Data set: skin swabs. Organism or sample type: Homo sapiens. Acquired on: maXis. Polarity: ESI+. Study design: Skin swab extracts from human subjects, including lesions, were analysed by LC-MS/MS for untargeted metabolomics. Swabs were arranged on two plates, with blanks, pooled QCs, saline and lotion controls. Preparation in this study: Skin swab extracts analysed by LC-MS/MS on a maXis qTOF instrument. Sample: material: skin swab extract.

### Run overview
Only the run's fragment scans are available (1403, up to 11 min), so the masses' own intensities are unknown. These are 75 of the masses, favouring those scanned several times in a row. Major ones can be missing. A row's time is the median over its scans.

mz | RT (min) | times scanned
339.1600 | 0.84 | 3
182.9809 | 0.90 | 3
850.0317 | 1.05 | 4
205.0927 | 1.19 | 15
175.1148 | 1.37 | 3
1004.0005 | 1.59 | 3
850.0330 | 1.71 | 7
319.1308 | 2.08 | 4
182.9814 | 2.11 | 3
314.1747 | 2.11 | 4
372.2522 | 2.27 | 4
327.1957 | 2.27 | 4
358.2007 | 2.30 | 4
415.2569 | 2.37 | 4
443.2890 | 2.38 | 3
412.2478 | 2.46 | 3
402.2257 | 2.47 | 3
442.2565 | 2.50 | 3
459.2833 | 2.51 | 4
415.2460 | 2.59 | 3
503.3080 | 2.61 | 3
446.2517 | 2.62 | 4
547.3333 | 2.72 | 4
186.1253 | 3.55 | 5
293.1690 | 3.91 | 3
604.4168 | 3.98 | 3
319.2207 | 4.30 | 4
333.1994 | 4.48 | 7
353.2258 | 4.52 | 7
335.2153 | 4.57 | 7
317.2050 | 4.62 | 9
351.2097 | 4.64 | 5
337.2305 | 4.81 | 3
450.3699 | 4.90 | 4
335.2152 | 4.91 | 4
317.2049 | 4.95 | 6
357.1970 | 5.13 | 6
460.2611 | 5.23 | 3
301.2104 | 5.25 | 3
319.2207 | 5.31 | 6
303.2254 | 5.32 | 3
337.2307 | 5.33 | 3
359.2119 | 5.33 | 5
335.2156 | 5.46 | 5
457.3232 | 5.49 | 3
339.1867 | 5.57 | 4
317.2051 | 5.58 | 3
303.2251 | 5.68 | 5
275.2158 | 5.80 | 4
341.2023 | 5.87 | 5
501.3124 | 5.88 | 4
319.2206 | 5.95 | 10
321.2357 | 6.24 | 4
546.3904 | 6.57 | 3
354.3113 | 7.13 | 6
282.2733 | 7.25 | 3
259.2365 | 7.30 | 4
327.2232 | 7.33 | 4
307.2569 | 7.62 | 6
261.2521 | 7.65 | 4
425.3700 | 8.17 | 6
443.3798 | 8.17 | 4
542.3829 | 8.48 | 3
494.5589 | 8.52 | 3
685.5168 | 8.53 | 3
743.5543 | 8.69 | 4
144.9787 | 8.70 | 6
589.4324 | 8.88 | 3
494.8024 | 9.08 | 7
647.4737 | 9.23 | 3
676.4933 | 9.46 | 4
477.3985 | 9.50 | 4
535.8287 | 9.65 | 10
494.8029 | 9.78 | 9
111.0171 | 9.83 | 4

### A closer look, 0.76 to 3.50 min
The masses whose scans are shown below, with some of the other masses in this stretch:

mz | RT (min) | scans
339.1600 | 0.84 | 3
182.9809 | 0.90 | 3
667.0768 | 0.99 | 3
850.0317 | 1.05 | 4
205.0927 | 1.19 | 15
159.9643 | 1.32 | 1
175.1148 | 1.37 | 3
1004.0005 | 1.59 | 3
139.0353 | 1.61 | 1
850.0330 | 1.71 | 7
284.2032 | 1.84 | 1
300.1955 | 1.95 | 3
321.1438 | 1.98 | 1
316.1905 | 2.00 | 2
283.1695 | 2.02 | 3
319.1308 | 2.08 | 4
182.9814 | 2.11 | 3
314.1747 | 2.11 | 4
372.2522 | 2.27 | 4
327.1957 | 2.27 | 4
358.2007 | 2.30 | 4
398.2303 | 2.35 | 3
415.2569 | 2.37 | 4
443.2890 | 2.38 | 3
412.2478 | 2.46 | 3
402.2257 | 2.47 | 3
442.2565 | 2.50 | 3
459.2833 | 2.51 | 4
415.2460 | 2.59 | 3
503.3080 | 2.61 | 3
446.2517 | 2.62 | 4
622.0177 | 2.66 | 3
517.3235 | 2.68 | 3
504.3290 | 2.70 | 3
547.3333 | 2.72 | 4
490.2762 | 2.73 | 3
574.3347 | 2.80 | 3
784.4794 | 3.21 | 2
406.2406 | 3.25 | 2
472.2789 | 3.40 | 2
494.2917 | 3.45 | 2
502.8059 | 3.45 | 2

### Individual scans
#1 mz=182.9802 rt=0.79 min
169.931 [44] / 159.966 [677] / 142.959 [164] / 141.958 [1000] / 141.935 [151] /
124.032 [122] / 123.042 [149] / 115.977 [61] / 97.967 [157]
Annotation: Reads as inorganic or metal-containing ion.

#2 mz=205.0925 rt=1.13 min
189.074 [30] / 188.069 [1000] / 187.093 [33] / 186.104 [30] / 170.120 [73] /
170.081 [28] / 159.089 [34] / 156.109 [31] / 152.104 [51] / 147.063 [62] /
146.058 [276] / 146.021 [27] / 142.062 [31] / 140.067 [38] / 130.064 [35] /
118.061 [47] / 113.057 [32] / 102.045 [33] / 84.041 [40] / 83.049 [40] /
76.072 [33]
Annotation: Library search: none. Formula candidates: C9H12F3N2+, score 0.20; C9H14N2NaO2+, score 0.12.

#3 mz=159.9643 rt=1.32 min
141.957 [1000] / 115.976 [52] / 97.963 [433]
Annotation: Reads as inorganic or metal-containing ion. This scan alone may not settle the call.

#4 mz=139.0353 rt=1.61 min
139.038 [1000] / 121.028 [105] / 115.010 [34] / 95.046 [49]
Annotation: Fragment formulas: 121.028 C5H6NaO2+, 95.046 C4H8NaO+. Best ion formula, uncertain: C5H8NaO3+.
Candidates for C5H8O3 [M+Na]+, with the chance of each: 0.34 Levulinic acid, CC(=O)CCC(=O)O; 0.66 other

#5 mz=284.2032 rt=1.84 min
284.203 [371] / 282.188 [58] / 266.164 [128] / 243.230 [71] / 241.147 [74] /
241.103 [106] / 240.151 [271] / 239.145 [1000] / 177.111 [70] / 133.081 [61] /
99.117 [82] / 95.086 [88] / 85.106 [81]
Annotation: Best ion formula, uncertain: C12H30NO6+. This scan alone may not settle the call. Some main peaks are unassigned, so the spectrum may be mixed.

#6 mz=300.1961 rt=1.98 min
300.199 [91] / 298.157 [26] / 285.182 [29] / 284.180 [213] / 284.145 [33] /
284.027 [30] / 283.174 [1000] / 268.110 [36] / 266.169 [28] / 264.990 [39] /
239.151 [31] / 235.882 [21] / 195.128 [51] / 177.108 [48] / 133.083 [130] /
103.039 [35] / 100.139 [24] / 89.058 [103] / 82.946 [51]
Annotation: Best ion formula, uncertain: C19H26NO2+.

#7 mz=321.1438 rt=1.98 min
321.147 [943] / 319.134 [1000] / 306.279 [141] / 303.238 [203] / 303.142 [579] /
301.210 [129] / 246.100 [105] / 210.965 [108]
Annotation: Best ion formula, uncertain: C19H22NaO3+. This ion alone may not settle the call. Some main peaks are unassigned, so the spectrum may be mixed.

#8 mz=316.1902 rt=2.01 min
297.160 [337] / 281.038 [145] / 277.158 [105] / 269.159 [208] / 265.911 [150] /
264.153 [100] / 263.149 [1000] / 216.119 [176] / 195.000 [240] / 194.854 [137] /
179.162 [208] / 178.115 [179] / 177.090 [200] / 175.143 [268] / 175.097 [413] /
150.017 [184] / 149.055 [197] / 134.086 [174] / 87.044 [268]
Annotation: Best ion formula, uncertain: C19H26NO3+. This scan alone may not settle the call.

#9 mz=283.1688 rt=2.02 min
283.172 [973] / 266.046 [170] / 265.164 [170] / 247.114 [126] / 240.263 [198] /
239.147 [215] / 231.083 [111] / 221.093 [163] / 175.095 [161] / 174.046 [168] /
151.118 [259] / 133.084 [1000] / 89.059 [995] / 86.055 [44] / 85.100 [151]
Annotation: Best ion formula, uncertain: C19H23O2+. This ion alone may not settle the call.

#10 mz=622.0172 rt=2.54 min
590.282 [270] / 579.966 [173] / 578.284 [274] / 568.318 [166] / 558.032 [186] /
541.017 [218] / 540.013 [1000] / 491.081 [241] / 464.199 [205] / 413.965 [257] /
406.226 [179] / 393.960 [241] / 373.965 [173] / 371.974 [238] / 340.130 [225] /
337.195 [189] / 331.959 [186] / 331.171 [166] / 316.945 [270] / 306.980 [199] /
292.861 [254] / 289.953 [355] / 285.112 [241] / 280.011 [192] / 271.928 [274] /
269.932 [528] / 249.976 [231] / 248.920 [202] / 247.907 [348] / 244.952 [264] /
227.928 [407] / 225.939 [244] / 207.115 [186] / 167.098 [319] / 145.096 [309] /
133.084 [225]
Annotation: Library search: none. No formula scored well. Precursor loses C3H6 to 579.966. Fragments with one fitting formula: 145.096 C6H13N2O2+.

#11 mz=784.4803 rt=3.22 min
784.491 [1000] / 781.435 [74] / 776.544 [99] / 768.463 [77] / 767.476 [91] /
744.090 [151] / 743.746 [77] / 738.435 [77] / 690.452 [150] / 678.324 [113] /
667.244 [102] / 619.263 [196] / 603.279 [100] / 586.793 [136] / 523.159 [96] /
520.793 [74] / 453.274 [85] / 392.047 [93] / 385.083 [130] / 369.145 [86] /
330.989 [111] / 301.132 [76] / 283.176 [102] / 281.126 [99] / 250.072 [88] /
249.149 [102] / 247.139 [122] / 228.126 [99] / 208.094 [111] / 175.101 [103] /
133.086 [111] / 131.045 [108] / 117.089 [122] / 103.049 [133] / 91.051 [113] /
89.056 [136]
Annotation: Best ion formula, uncertain: C34H74NO18+. This scan alone may not settle the call.

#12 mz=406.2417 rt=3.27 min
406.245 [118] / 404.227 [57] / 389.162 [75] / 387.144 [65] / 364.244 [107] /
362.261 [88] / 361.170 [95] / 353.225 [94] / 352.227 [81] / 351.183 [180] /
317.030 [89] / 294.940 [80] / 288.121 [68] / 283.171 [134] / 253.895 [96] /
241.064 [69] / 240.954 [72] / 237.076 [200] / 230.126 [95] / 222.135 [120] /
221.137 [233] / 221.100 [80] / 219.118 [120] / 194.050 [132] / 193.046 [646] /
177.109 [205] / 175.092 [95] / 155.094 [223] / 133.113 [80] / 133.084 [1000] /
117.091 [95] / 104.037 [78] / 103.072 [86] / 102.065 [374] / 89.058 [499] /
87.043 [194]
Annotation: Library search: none. No formula scored well. Fragments with one fitting formula: 89.058 C4H9O2+, 87.043 C4H7O2+.

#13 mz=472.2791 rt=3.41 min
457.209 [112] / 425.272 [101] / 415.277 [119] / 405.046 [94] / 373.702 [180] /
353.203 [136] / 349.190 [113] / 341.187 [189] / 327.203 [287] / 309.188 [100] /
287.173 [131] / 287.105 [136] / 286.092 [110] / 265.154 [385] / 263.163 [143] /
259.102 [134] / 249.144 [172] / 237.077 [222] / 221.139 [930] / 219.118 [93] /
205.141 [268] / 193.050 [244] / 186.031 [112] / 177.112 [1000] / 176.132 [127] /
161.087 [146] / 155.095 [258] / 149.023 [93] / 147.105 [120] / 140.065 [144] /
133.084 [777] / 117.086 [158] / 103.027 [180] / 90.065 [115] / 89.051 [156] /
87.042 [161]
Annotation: Best ion formula, uncertain: C20H42NO11+. This scan alone may not settle the call.

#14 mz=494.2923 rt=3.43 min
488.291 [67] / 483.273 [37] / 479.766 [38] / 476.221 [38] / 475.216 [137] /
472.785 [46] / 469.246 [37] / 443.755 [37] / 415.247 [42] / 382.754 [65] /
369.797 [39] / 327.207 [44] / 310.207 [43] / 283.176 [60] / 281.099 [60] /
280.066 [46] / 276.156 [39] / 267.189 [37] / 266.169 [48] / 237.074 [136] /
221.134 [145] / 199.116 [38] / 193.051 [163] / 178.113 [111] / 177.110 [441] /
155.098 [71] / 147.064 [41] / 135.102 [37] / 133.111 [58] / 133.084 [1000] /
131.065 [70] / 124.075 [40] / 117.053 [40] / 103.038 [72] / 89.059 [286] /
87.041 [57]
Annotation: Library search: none. No formula scored well. Fragments with one fitting formula: 103.038 C4H7O3+, 89.059 C4H9O2+.

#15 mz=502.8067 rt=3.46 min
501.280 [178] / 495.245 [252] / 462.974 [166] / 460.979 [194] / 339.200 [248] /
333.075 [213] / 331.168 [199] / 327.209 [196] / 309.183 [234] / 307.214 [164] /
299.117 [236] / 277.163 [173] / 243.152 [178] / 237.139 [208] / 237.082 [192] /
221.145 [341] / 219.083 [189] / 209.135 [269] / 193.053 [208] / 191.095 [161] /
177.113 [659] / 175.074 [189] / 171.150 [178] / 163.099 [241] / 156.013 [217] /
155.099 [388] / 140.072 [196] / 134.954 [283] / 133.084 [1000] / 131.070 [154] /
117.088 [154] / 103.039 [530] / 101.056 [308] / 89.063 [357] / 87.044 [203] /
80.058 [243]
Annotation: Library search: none. No formula scored well. Fragments with one fitting formula: 140.072 C7H10NO2+, 87.044 C4H7O2+.

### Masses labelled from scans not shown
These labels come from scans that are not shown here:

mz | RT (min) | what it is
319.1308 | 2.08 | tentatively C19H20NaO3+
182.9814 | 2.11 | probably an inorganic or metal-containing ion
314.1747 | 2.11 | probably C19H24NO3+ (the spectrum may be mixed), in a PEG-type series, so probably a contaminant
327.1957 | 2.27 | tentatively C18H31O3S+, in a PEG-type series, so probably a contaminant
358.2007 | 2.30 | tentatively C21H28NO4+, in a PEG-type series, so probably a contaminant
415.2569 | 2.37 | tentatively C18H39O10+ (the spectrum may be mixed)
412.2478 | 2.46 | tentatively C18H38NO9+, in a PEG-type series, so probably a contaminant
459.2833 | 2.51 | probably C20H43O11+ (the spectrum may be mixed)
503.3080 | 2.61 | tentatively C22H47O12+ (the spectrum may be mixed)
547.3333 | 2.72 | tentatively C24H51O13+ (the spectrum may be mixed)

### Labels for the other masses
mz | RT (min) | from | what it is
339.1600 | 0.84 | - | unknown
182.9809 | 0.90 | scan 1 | probably an inorganic or metal-containing ion
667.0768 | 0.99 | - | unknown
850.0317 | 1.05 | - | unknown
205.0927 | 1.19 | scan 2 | unknown
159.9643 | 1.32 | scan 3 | probably an inorganic or metal-containing ion
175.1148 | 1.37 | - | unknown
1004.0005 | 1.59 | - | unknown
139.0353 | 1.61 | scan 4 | tentatively C5H8NaO3+
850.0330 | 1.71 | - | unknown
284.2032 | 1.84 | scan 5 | tentatively C12H30NO6+ (the spectrum may be mixed)
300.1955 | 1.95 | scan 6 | tentatively C19H26NO2+
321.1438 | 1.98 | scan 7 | tentatively C19H22NaO3+ (the spectrum may be mixed)
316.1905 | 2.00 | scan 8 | tentatively C19H26NO3+
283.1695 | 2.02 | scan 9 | tentatively C19H23O2+, in a PEG-type series, so probably a contaminant
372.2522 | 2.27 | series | likely a PEG-type polymer or detergent, in a series 44.026 Da apart in neutral mass
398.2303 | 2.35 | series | likely a PEG-type polymer or detergent, in a series 44.026 Da apart in neutral mass
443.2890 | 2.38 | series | likely a PEG-type polymer or detergent, in a series 44.026 Da apart in neutral mass
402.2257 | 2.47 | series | likely a PEG-type polymer or detergent, in a series 44.026 Da apart in neutral mass
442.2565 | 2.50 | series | likely a PEG-type polymer or detergent, in a series 44.026 Da apart in neutral mass
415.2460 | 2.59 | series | likely a PEG-type polymer or detergent, in a series 44.026 Da apart in neutral mass
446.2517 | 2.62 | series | likely a PEG-type polymer or detergent, in a series 44.026 Da apart in neutral mass
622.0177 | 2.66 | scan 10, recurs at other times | unknown (perhaps background, or a peak's tail)
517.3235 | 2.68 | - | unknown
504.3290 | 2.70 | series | likely a PEG-type polymer or detergent, in a series 44.026 Da apart in neutral mass
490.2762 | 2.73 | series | likely a PEG-type polymer or detergent, in a series 44.026 Da apart in neutral mass
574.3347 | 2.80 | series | likely a PEG-type polymer or detergent, in a series 44.026 Da apart in neutral mass
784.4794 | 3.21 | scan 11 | tentatively C34H74NO18+
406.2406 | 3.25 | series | likely a PEG-type polymer or detergent, in a series 44.026 Da apart in neutral mass
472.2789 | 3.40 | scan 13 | tentatively C20H42NO11+, in a PEG-type series, so probably a contaminant
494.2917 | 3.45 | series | likely a PEG-type polymer or detergent, in a series 44.026 Da apart in neutral mass
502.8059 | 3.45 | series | likely a PEG-type polymer or detergent, in a series 44.026 Da apart in neutral mass